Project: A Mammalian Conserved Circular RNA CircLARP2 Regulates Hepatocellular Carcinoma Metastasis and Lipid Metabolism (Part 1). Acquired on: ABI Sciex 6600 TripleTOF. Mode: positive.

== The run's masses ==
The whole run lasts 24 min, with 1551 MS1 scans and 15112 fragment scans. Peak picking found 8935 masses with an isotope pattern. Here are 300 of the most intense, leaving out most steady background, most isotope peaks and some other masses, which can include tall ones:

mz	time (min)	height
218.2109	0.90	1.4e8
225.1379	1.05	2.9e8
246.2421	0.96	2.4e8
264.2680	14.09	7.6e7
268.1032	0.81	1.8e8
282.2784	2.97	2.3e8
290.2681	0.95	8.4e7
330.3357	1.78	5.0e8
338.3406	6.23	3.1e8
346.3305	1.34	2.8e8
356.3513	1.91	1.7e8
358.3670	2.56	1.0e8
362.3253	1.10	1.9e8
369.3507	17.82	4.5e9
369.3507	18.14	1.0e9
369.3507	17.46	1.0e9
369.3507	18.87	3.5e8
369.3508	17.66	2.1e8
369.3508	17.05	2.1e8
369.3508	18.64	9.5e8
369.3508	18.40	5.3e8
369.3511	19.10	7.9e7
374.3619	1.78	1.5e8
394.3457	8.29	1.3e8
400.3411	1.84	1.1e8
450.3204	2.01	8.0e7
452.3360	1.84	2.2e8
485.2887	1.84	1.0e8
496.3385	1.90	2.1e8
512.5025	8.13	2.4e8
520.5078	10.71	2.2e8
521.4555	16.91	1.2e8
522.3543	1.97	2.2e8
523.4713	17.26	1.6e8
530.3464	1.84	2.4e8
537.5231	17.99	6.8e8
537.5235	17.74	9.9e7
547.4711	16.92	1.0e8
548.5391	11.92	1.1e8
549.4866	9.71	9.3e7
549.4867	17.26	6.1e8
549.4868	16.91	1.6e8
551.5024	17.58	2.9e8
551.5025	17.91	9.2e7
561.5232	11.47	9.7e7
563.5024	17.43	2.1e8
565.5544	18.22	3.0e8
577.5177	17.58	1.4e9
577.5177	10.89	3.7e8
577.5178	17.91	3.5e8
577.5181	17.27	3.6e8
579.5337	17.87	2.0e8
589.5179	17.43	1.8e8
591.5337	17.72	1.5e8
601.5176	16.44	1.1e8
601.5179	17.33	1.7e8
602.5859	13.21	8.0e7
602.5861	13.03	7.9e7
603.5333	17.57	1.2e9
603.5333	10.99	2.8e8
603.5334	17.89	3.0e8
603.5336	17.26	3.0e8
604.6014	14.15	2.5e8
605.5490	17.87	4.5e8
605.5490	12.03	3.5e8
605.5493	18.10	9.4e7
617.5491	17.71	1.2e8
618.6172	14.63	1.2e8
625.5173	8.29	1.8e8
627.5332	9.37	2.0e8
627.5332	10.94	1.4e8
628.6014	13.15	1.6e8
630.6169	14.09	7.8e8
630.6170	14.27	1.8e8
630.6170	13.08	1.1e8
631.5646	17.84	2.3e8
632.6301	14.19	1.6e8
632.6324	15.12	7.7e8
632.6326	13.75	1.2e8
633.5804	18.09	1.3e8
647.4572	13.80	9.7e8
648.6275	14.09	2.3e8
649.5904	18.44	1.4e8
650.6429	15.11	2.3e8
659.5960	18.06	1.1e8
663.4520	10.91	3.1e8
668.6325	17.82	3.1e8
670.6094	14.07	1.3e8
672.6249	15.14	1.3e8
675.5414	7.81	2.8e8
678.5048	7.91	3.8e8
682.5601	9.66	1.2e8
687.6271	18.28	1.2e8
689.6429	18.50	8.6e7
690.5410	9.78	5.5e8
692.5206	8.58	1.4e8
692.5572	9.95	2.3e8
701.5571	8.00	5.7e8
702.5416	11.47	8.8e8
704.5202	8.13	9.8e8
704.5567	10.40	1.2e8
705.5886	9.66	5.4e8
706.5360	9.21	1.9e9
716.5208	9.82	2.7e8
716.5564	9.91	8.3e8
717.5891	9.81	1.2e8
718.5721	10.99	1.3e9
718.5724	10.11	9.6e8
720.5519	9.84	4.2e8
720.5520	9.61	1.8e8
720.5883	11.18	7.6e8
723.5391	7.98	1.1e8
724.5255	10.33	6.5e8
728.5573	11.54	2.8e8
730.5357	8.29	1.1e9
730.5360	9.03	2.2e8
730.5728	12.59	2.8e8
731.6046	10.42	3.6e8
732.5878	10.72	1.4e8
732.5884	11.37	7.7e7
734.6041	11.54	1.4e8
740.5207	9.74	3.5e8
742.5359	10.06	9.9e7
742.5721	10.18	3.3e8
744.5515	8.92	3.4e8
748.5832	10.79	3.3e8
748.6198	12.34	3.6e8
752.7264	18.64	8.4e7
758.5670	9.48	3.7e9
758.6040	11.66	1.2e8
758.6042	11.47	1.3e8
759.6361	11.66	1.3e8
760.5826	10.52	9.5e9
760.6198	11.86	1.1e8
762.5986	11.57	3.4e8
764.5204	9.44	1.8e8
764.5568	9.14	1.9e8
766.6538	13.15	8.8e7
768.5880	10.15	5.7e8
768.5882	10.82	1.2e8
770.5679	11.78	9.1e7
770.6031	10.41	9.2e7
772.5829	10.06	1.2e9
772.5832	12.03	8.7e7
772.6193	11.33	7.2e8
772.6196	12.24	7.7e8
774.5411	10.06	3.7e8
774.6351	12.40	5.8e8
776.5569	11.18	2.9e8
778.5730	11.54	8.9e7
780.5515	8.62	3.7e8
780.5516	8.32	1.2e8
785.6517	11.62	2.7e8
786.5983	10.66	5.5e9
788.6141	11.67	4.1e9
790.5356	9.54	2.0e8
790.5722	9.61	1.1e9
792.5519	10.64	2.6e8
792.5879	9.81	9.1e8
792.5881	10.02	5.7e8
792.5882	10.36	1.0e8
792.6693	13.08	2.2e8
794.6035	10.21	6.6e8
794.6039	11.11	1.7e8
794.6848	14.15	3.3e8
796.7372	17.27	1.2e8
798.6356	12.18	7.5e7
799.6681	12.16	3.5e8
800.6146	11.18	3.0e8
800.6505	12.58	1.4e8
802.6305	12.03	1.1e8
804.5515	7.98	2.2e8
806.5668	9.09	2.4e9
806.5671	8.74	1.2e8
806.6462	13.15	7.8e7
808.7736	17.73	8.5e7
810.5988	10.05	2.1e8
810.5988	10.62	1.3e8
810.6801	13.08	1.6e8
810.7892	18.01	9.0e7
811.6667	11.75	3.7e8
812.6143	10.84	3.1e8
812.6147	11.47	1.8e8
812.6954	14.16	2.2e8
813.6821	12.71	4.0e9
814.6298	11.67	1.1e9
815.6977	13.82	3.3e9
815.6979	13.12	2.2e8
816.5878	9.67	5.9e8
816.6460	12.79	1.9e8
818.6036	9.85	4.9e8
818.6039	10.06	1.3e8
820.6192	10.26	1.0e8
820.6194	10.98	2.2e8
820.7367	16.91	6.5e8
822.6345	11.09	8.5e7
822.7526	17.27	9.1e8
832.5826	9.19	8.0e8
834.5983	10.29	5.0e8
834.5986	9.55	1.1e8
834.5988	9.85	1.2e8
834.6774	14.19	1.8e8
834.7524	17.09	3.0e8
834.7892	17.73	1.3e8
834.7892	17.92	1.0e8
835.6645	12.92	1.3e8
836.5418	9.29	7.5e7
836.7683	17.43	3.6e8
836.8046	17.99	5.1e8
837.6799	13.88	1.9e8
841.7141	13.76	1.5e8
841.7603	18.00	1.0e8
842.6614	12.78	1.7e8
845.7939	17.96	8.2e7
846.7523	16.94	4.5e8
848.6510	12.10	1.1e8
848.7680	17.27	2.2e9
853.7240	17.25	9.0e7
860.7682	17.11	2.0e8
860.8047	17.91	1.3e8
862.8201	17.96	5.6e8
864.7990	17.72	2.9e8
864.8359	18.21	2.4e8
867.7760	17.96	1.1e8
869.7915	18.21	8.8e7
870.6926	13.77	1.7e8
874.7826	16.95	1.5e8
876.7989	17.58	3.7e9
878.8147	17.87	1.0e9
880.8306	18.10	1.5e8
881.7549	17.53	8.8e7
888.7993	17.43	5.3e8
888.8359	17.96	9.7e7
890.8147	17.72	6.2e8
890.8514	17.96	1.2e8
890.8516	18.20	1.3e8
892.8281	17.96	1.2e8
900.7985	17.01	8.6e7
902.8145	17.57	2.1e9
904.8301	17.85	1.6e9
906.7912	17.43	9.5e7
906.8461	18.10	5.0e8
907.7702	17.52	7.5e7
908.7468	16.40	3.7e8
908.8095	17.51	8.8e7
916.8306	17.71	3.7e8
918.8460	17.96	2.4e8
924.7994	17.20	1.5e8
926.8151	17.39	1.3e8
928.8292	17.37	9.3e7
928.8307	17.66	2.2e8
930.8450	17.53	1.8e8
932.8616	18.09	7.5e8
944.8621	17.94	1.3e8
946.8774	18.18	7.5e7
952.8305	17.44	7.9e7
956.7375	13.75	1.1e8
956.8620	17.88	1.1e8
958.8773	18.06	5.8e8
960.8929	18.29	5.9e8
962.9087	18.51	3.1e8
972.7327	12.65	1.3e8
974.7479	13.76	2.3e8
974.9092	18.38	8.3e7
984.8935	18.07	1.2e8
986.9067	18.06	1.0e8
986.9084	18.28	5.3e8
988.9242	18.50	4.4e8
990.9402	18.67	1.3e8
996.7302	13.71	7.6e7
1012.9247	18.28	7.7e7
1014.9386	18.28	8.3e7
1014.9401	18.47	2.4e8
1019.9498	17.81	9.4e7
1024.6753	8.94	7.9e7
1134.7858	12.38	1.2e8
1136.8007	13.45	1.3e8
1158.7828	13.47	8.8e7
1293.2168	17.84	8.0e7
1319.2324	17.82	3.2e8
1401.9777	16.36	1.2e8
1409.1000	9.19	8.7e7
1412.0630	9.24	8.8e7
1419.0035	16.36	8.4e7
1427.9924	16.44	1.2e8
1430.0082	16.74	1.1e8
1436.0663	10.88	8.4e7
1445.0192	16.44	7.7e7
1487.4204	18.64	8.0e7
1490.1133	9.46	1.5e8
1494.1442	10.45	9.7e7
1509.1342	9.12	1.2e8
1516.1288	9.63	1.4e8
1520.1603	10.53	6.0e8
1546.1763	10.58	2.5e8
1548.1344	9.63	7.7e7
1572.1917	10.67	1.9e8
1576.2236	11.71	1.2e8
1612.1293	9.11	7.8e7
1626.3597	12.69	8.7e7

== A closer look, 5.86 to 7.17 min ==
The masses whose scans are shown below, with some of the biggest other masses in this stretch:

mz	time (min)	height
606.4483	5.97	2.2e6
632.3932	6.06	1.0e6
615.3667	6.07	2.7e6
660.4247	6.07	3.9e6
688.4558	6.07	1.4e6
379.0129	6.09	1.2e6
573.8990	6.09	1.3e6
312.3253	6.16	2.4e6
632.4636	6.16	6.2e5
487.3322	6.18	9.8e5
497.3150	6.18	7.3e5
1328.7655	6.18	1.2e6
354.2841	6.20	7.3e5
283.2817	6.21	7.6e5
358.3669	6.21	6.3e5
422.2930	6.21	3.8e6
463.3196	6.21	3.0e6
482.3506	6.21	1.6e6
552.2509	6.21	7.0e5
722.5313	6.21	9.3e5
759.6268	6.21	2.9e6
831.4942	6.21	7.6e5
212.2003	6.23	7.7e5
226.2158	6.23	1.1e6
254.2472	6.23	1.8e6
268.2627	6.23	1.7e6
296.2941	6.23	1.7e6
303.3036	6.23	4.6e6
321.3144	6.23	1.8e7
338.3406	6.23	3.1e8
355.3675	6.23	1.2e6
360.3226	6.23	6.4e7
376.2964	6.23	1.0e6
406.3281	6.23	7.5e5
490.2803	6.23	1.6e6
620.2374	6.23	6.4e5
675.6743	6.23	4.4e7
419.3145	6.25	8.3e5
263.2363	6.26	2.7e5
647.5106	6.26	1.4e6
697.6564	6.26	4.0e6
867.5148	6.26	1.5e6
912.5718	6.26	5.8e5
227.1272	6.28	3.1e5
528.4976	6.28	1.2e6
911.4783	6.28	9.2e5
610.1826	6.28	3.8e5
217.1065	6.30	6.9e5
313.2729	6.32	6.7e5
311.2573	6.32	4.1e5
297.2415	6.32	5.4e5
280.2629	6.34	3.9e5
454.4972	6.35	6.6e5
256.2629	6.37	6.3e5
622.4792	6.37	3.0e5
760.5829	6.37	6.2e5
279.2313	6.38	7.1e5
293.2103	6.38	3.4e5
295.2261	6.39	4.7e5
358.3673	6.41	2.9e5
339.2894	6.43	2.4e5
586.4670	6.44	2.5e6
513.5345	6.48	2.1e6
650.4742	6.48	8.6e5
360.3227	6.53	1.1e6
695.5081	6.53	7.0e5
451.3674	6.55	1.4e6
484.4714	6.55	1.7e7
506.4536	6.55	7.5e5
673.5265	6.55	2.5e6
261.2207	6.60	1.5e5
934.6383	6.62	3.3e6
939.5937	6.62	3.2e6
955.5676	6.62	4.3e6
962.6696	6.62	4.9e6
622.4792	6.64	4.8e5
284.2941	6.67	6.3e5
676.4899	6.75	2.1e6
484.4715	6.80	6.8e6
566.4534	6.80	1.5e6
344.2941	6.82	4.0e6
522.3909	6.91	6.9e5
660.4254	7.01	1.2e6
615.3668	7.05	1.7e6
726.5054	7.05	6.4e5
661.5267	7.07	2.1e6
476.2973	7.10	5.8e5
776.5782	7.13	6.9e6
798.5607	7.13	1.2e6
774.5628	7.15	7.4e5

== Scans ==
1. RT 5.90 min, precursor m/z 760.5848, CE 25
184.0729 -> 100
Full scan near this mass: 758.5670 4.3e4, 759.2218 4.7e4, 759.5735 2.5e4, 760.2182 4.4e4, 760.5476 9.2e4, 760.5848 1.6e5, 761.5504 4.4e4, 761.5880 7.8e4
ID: [M+H]+ of PC 34:1, C42H82NO8P (rule-based lipid annotation).
Annotated peaks: 184.0729 C5H15NO4P+

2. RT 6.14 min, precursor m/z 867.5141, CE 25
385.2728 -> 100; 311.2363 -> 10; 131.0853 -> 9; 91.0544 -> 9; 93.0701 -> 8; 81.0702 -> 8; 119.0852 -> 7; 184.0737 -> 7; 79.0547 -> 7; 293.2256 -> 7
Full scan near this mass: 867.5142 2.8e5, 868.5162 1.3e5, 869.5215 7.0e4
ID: Small ions: 131.0853 C10H11+, 119.0852 C9H11+, 93.0701 C7H9+, 91.0544 C7H7+, 81.0702 C6H9+, 79.0547 C6H7+.

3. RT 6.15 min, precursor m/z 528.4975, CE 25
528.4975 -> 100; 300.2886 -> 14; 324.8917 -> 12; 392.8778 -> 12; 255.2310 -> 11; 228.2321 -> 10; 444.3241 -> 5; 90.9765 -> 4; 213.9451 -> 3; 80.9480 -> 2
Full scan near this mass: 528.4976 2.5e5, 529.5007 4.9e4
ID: Ion formula probably C32H66NO4+.

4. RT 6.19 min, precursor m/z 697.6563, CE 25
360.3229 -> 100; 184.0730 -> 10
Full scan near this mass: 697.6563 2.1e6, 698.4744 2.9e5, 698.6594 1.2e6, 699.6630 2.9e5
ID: Ion formula C44H86N2NaO2+; adduct and structure open. Another ion of the same compound would help confirm this.
Annotated peaks: 360.3229 C22H43NNaO+

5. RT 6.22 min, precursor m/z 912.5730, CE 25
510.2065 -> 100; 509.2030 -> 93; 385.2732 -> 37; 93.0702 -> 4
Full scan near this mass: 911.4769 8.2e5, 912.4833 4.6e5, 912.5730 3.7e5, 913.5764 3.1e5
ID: Ion formula probably C52H83NO10P+. The spectrum may be mixed.

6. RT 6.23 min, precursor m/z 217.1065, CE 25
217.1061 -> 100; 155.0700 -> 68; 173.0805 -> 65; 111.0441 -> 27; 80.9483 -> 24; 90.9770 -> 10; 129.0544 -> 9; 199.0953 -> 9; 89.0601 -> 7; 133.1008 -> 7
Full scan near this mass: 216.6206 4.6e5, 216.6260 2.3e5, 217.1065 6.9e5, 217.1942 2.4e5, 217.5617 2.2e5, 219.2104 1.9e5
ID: Likely formula C10H16O5 ([M+H]+, ion C10H17O5+). The spectrum may be mixed.
Candidates, with the chance of each: Lactone G (AA-DEG), O=C1CCCCC(=O)OCCOCCO1 as [M+H]+ 0.29; bis(2-hydroxyethyl) hexanedioate, O=C(CCCCC(=O)OCCO)OCCO as [M+H-H2O]+ 0.05; none of these 0.66
Annotated peaks: 89.0601 C4H9O2+ loss of C6H8O3; 111.0441 C6H7O2+ loss of C4H10O3; 129.0544 C6H9O3+ loss of C4H8O2; 155.0700 C8H11O3+ loss of C2H6O2; 173.0805 C8H13O4+ loss of C2H4O; 217.1061 C10H17O5+ precursor

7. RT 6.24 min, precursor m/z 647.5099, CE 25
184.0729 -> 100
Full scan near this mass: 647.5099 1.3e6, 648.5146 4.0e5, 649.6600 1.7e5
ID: Likely formula C35H71N2O6P ([M+H]+, ion C35H72N2O6P+). Class: Sphingolipids.
Annotated peaks: 184.0729 C5H15NO4P+

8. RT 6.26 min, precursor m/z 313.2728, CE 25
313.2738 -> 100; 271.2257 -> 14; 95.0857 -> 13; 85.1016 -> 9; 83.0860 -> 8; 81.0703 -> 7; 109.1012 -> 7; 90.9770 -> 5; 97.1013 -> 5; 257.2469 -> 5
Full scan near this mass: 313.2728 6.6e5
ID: Ion formula C19H37O3+; adduct and structure open.
Annotated peaks: 81.0703 C6H9+; 83.0860 C6H11+; 85.1016 C6H13+; 95.0857 C7H11+; 97.1013 C7H13+; 109.1012 C8H13+; 257.2469 C16H33O2+ loss of C3H4O; 313.2738 C19H37O3+ precursor

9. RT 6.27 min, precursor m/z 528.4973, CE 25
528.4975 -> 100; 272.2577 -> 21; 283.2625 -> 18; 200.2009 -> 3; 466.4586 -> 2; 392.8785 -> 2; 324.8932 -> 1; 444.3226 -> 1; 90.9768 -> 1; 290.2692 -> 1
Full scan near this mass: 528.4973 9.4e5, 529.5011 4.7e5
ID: Likely formula C32H65NO4 ([M+H]+, ion C32H66NO4+). Class: Fatty Acyls.
Candidates for C32H65NO4 [M+H]+, with the chance of each: CCCCCCCCCCCCCCCC(=O)OCCN(CCCCCCCCCC)CCOCCO (in silico) 0.20; none of these 0.80
Annotated peaks: 200.2009 C12H26NO+; 272.2577 C16H34NO2+; 283.2625 C18H35O2+; 290.2692 C16H36NO3+; 528.4975 C32H66NO4+ precursor

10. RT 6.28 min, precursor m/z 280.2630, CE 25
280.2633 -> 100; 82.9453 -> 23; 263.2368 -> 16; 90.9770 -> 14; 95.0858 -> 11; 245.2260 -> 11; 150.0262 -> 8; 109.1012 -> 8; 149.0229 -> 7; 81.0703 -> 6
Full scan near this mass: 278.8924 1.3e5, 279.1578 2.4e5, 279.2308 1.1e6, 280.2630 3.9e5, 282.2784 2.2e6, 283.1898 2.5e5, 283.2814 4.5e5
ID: Ion formula C18H34NO+; adduct and structure open. This scan alone may not settle the call.
Annotated peaks: 81.0703 C6H9+ loss of C12H25NO; 95.0858 C7H11+ loss of C11H23NO; 109.1012 C8H13+ loss of C10H21NO; 245.2260 C18H29+ loss of H2O + NH3; 263.2368 C18H31O+ loss of NH3; 280.2633 C18H34NO+ precursor

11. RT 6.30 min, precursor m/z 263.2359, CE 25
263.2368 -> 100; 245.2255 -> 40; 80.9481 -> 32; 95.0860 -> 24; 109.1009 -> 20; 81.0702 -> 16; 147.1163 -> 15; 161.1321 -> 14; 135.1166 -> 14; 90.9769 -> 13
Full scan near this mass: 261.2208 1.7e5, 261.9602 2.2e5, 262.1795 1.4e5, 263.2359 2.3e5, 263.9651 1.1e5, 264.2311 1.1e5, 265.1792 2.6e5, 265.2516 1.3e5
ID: Ion formula C18H31O+; adduct and structure open.
Annotated peaks: 81.0702 C6H9+ loss of C12H22O; 95.0860 C7H11+ loss of C11H20O; 109.1009 C8H13+ loss of C10H18O; 135.1166 C10H15+ loss of C8H16O; 147.1163 C11H15+ loss of C7H16O; 161.1321 C12H17+ loss of C6H14O; 263.2368 C18H31O+ precursor

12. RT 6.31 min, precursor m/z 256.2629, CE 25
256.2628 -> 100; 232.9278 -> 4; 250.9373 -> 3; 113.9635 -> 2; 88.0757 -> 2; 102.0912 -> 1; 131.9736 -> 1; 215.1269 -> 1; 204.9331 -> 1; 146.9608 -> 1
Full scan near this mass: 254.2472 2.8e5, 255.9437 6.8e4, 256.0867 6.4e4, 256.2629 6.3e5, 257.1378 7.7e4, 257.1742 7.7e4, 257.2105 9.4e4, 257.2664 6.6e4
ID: Ion formula probably C16H34NO+. This spectrum alone may not be enough to confirm it.

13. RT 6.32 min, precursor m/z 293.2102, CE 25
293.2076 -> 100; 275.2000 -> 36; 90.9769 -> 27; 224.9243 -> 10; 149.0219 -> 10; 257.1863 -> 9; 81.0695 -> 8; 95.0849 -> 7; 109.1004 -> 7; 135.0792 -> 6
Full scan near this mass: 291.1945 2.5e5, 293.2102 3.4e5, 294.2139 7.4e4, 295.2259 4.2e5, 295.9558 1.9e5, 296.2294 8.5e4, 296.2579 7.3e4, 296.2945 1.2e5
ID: Neutral losses: H2O to 275.2000. Small ions: 81.0695 C6H9+.

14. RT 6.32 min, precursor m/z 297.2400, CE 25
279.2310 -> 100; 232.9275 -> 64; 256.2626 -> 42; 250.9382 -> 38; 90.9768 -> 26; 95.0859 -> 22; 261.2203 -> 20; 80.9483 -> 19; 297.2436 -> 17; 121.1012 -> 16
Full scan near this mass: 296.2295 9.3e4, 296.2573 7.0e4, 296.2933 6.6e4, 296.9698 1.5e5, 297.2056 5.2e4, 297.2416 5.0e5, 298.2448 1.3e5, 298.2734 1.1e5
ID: Neutral losses: H2O to 279.2310, 2 H2O to 261.2203. Small ions: 95.0859 C7H11+.

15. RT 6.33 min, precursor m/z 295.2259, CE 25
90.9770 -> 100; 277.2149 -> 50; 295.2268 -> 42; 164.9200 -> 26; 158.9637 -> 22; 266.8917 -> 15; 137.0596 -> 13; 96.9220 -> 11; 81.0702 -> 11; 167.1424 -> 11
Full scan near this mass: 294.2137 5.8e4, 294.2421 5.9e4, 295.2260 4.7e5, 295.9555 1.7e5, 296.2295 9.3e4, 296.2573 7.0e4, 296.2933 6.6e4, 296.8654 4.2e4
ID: Likely formula C18H30O3 ([M+H]+, ion C18H31O3+). Much of the strong signal is not assigned to this ion.

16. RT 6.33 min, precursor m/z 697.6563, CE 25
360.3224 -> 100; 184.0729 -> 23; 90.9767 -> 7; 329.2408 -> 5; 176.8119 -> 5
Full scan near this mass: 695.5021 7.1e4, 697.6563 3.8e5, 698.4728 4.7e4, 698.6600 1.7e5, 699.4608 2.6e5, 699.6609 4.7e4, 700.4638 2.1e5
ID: Ion formula C44H86N2NaO2+; adduct and structure open. Another ion of the same compound would help confirm this.

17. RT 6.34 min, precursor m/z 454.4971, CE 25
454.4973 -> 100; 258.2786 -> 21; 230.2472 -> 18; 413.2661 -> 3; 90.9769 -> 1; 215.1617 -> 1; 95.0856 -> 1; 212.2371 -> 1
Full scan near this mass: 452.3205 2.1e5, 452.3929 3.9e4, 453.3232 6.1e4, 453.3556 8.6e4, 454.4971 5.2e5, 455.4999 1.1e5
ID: Ion formula C30H64NO+; adduct and structure open.
Candidates for C30H63NO [M+H]+, with the chance of each: N-tetradecylhexadecan-1-amine oxide, CCCCCCCCCCCCCCCC[NH+]([O-])CCCCCCCCCCCCCC 0.34; none of these 0.66
Annotated peaks: 95.0856 C7H11+; 212.2371 C14H30N+; 230.2472 C14H32NO+; 258.2786 C16H36NO+ loss of C14H28; 454.4973 C30H64NO+ precursor

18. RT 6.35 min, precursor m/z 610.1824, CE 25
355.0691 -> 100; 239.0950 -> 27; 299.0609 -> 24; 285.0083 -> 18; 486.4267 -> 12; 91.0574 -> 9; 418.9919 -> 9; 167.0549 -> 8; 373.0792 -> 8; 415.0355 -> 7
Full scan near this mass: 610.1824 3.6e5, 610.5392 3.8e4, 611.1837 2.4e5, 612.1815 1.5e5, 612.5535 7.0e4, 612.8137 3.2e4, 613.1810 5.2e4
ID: Likely siloxane background ion.

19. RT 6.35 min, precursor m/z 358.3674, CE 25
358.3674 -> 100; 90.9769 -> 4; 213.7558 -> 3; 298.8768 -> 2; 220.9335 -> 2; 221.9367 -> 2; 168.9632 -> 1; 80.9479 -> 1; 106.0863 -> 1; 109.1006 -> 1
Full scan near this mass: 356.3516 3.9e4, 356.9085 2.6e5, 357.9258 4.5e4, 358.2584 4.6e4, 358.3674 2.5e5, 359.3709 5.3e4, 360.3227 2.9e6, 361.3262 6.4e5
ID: Small ions: 106.0863 C4H12NO2+.

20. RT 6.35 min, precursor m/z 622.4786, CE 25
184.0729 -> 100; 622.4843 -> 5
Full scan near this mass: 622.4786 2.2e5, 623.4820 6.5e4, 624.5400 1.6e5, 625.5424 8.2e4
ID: Lipid PC O-25:0 (C33H68NO7P, [M+H]+); chains and positions are not fixed.
Annotated peaks: 184.0729 C5H15NO4P+; 622.4843 C33H69NO7P+ precursor

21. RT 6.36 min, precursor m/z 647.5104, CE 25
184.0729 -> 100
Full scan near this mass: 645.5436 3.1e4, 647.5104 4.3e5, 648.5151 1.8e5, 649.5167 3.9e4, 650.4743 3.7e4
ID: Likely formula C35H71N2O6P ([M+H]+, ion C35H72N2O6P+). Class: Sphingolipids.
Annotated peaks: 184.0729 C5H15NO4P+

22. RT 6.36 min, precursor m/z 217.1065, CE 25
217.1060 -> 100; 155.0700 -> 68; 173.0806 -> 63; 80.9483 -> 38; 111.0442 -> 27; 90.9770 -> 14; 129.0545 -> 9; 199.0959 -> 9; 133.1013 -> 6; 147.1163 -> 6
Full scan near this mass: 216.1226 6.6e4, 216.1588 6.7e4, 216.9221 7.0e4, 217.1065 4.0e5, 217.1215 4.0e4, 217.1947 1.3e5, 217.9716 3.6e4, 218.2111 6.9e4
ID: Likely formula C10H16O5 ([M+H]+, ion C10H17O5+).
Candidates, with the chance of each: Lactone G (AA-DEG), O=C1CCCCC(=O)OCCOCCO1 as [M+H]+ 0.29; bis(2-hydroxyethyl) hexanedioate, O=C(CCCCC(=O)OCCO)OCCO as [M+H-H2O]+ 0.05; none of these 0.66
Annotated peaks: 111.0442 C6H7O2+ loss of C4H10O3; 129.0545 C6H9O3+ loss of C4H8O2; 155.0700 C8H11O3+ loss of C2H6O2; 173.0806 C8H13O4+ loss of C2H4O; 199.0959 C10H15O4+ loss of H2O; 217.1060 C10H17O5+ precursor

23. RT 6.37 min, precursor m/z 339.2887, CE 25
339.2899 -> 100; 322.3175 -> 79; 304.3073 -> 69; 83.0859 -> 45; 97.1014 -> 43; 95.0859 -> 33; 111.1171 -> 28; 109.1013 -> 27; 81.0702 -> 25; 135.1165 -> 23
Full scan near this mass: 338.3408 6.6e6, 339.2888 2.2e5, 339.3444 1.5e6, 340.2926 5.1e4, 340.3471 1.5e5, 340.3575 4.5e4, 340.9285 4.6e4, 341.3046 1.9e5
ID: Ion formula C21H39O3+; adduct and structure open. Class: Glycerolipids. The spectrum may be mixed.
Annotated peaks: 81.0702 C6H9+; 83.0859 C6H11+; 95.0859 C7H11+; 97.1014 C7H13+; 109.1013 C8H13+; 111.1171 C8H15+; 135.1165 C10H15+; 339.2899 C21H39O3+ precursor

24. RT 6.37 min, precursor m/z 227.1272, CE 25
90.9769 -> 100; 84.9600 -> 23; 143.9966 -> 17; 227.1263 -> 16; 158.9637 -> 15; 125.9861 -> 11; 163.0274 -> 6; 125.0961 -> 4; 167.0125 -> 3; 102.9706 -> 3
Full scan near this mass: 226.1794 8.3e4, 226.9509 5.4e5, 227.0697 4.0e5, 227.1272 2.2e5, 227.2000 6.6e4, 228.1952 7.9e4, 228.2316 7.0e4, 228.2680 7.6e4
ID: Ion formula probably C12H19O4+. This spectrum alone may not be enough to confirm it. Much of the strong signal is not assigned to this ion. The spectrum may be mixed.

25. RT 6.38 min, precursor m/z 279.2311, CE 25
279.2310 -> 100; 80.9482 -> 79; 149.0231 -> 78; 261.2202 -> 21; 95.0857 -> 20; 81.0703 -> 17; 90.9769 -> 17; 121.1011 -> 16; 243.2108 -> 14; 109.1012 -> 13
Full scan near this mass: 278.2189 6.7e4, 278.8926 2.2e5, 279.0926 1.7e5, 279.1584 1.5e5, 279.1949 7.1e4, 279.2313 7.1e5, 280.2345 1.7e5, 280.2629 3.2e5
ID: Ion formula C18H31O2+; adduct and structure open.

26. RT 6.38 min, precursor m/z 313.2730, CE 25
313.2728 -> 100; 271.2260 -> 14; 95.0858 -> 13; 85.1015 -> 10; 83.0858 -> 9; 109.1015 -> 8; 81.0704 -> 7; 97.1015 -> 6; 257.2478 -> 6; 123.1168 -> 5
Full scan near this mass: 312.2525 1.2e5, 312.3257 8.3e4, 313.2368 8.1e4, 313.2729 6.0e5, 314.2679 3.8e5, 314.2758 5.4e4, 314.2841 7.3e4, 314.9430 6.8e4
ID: Ion formula C19H37O3+; adduct and structure open.
Annotated peaks: 81.0704 C6H9+; 83.0858 C6H11+; 85.1015 C6H13+; 95.0858 C7H11+; 97.1015 C7H13+; 109.1015 C8H13+; 123.1168 C9H15+ loss of C10H22O3; 257.2478 C16H33O2+ loss of C3H4O; 313.2728 C19H37O3+ precursor

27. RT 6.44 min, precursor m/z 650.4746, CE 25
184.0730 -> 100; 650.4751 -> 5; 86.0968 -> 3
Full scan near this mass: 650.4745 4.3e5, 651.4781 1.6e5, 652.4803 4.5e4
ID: Ion formula C34H69NO8P+; adduct and structure open. Class: Glycerophospholipids.
Annotated peaks: 184.0730 C5H15NO4P+; 650.4751 C34H69NO8P+ precursor

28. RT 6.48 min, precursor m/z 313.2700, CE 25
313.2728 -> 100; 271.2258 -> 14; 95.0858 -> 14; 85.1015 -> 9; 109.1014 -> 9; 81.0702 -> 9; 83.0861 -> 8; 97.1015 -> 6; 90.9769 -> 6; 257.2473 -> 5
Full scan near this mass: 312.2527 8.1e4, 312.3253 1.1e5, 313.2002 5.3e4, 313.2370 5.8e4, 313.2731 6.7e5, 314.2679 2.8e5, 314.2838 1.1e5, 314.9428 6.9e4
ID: Small ions: 109.1014 C8H13+, 97.1015 C7H13+, 95.0858 C7H11+, 85.1015 C6H13+, 83.0861 C6H11+, 81.0702 C6H9+.

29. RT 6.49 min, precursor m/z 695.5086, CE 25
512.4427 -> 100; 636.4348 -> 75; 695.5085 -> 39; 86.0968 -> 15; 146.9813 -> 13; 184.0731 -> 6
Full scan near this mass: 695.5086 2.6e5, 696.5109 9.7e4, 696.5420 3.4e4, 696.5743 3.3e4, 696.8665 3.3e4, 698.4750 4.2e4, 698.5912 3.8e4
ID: Likely formula C37H73N2O6P ([M+Na]+, ion C37H73N2NaO6P+). Class: Sphingolipids.
Annotated peaks: 86.0968 C5H12N+; 146.9813 C2H5NaO4P+; 512.4427 C32H59NNaO2+ loss of C5H14NO4P; 636.4348 C34H64NNaO6P+ loss of C3H9N; 695.5085 C37H73N2NaO6P+ precursor

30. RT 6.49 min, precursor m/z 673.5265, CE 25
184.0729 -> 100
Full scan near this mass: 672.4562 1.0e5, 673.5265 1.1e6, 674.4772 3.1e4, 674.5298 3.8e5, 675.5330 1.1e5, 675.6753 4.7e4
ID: Elutes with scan 29, and the two masses fit one molecule, C37H73N2O6P, as [M+Na]+ there and [M+H]+ here. The ion is then C37H74N2O6P+.
Annotated peaks: 184.0729 C5H15NO4P+

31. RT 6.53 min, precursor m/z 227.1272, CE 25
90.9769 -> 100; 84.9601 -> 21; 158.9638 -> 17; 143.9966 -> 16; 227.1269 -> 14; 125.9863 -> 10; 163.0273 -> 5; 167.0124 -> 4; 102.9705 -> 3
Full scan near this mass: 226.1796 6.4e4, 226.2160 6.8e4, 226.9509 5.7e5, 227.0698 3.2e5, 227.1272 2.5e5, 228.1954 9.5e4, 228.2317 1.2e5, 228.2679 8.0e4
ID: Ion formula probably C12H19O4+. This spectrum alone may not be enough to confirm it. Much of the strong signal is not assigned to this ion. The spectrum may be mixed.

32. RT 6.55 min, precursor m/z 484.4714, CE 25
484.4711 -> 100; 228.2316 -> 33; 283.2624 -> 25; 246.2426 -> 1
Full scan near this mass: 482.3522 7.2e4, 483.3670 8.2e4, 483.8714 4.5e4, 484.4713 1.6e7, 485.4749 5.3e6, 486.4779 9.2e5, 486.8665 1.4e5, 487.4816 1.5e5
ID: Ion formula probably C30H62NO3+. Class: Fatty Acyls.
Candidates for C30H61NO3 [M+H]+, with the chance of each: CCCCCCCCCCCCCCCC(=O)OCCN(CCO)CCCCCCCCCC (in silico) 0.10; none of these 0.90
Annotated peaks: 228.2316 C14H30NO+; 246.2426 C14H32NO2+; 283.2624 C18H35O2+; 484.4711 C30H62NO3+ precursor

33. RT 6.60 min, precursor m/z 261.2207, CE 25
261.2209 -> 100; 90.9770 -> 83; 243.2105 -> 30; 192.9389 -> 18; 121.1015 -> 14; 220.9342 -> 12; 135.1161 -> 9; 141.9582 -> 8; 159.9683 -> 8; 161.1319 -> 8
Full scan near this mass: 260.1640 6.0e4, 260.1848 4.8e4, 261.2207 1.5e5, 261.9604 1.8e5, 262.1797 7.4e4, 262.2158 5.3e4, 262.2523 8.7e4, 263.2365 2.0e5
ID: Ion formula C18H29O+; adduct and structure open. Possibly formed in the source.

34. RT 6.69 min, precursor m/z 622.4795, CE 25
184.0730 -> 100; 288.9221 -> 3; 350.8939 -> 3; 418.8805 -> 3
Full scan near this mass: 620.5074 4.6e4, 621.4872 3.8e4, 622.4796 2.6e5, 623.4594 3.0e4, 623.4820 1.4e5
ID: Lipid PC O-25:0 (C33H68NO7P, [M+H]+); chains and positions are not fixed.
Annotated peaks: 184.0730 C5H15NO4P+

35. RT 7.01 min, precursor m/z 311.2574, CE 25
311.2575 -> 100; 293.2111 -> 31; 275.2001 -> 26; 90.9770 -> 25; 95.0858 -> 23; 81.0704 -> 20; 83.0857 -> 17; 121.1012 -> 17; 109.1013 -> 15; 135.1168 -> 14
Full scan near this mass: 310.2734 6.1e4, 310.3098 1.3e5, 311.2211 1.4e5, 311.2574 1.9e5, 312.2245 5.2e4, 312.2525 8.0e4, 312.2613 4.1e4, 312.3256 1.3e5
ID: Ion formula C19H35O3+; adduct and structure open. Class: Glycerolipids. Possibly formed in the source. The spectrum may be mixed.
Annotated peaks: 81.0704 C6H9+; 83.0857 C6H11+; 95.0858 C7H11+; 109.1013 C8H13+; 121.1012 C9H13+ loss of C10H22O3; 135.1168 C10H15+ loss of C9H20O3; 311.2575 C19H35O3+ precursor

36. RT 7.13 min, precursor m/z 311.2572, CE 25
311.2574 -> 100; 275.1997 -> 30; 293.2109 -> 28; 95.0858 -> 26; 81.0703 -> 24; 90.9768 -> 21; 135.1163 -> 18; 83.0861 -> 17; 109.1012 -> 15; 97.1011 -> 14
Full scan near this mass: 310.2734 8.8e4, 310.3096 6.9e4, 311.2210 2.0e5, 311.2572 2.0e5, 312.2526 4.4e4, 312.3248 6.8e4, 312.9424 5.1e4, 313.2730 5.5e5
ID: Ion formula C19H35O3+; adduct and structure open. Class: Glycerolipids.
Annotated peaks: 81.0703 C6H9+; 83.0861 C6H11+; 95.0858 C7H11+; 97.1011 C7H13+; 109.1012 C8H13+; 135.1163 C10H15+ loss of C9H20O3; 311.2574 C19H35O3+ precursor

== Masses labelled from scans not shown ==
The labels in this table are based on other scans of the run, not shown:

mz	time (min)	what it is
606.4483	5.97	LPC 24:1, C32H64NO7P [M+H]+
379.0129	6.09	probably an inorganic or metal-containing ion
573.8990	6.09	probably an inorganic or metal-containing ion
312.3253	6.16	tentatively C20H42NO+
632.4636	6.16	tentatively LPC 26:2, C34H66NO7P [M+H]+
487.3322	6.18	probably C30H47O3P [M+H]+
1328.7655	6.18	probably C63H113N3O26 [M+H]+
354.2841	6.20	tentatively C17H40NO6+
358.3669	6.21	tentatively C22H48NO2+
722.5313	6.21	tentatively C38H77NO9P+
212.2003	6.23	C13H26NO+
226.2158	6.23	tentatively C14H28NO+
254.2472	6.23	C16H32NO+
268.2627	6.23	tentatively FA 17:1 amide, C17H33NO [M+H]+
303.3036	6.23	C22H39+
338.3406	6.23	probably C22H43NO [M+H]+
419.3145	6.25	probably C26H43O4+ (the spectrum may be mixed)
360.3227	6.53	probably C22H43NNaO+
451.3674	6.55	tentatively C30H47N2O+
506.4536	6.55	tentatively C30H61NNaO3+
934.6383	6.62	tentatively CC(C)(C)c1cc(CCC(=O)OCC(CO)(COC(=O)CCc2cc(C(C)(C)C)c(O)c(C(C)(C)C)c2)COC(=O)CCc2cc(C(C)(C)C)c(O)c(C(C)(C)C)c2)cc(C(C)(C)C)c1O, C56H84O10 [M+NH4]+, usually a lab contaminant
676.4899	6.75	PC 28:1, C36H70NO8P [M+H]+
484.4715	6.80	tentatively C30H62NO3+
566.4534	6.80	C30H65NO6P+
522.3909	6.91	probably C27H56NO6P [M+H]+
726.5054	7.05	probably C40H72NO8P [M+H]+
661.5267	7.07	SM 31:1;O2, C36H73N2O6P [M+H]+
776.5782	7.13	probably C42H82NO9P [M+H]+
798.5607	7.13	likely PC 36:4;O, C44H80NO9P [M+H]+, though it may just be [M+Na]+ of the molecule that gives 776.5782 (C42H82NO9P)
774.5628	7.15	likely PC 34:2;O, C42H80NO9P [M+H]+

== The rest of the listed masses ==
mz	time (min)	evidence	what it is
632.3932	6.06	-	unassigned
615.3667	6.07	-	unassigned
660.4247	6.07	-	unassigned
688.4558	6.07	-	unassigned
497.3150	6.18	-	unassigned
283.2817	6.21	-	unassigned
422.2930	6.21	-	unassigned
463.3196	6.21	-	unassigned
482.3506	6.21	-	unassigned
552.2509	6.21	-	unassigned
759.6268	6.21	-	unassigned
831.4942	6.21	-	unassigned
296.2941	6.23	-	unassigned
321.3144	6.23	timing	probably [M+H-NH3]+ of the molecule that gives 338.3406 (C22H43NO)
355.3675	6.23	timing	probably [M+NH4]+ of the molecule that gives 338.3406 (C22H43NO)
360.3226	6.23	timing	probably [M+Na]+ of the molecule that gives 338.3406 (C22H43NO)
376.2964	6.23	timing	probably [M+K]+ of the molecule that gives 338.3406 (C22H43NO)
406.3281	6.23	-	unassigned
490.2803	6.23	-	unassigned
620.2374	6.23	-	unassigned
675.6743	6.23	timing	probably [2M+H]+ of the molecule that gives 338.3406 (C22H43NO)
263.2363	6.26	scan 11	C18H31O+
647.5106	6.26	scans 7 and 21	probably C35H71N2O6P [M+H]+
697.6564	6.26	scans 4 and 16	probably C44H86N2NaO2+
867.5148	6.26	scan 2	unassigned
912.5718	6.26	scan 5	tentatively C52H83NO10P+ (the spectrum may be mixed)
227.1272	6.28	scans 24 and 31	tentatively C12H19O4+ (the spectrum may be mixed)
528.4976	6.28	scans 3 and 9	probably C32H65NO4 [M+H]+
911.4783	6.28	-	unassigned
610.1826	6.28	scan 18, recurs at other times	probably a siloxane background ion (perhaps background, or a peak's tail)
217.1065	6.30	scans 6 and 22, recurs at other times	probably C10H16O5 [M+H]+ (the spectrum may be mixed) (perhaps background, or a peak's tail)
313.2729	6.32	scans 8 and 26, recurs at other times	C19H37O3+ (perhaps background, or a peak's tail)
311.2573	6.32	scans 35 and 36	C19H35O3+ (the spectrum may be mixed)
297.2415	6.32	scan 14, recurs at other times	unassigned (perhaps background, or a peak's tail)
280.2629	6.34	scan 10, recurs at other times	probably C18H34NO+ (perhaps background, or a peak's tail)
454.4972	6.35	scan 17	C30H64NO+
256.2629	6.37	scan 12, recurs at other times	tentatively C16H34NO+ (perhaps background, or a peak's tail)
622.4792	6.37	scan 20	PC O-25:0, C33H68NO7P [M+H]+
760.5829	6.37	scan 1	PC 34:1, C42H82NO8P [M+H]+
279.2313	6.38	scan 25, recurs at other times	probably C18H31O2+ (perhaps background, or a peak's tail)
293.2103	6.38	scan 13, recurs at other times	unassigned (perhaps background, or a peak's tail)
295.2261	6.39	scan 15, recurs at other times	probably C18H30O3 [M+H]+ (the spectrum may be mixed) (perhaps background, or a peak's tail)
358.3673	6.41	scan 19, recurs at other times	unassigned (perhaps background, or a peak's tail)
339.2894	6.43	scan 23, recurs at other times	C21H39O3+ (the spectrum may be mixed) (perhaps background, or a peak's tail)
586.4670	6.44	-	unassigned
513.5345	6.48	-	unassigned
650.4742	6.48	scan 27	C34H69NO8P+
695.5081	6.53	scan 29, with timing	probably [M+Na]+ of the molecule that gives 673.5265 (C37H73N2O6P)
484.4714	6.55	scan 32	tentatively C30H62NO3+
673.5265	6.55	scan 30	probably C37H73N2O6P [M+H]+
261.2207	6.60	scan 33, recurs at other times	probably C18H29O+ (perhaps background, or a peak's tail)
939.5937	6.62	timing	probably [M+Na]+ of the molecule that gives 934.6383 (C56H84O10), usually a lab contaminant
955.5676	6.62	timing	probably [M+K]+ of the molecule that gives 934.6383 (C56H84O10), usually a lab contaminant
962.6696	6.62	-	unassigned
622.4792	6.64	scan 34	PC O-25:0, C33H68NO7P [M+H]+
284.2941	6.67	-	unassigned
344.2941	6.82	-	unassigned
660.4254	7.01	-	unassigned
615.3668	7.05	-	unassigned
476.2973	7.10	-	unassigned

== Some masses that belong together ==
- At 6.23 min, 6 masses probably come from one molecule, C22H43NO: 338.3406 [M+H]+, 360.3226 [M+Na]+, 355.3675 [M+NH4]+, 376.2964 [M+K]+, 675.6743 [2M+H]+ and 321.3144 [M+H-NH3]+.
- At 6.55 min, 2 masses probably come from one molecule, C37H73N2O6P: 673.5265 [M+H]+ and 695.5081 [M+Na]+.
- At 6.62 min, 3 masses probably come from one molecule, tentatively CC(C)(C)c1cc(CCC(=O)OCC(CO)(COC(=O)CCc2cc(C(C)(C)C)c(O)c(C(C)(C)C)c2)COC(=O)CCc2cc(C(C)(C)C)c(O)c(C(C)(C)C)c2)cc(C(C)(C)C)c1O (C56H84O10), usually a lab contaminant: 934.6383 [M+NH4]+, 939.5937 [M+Na]+ and 955.5676 [M+K]+.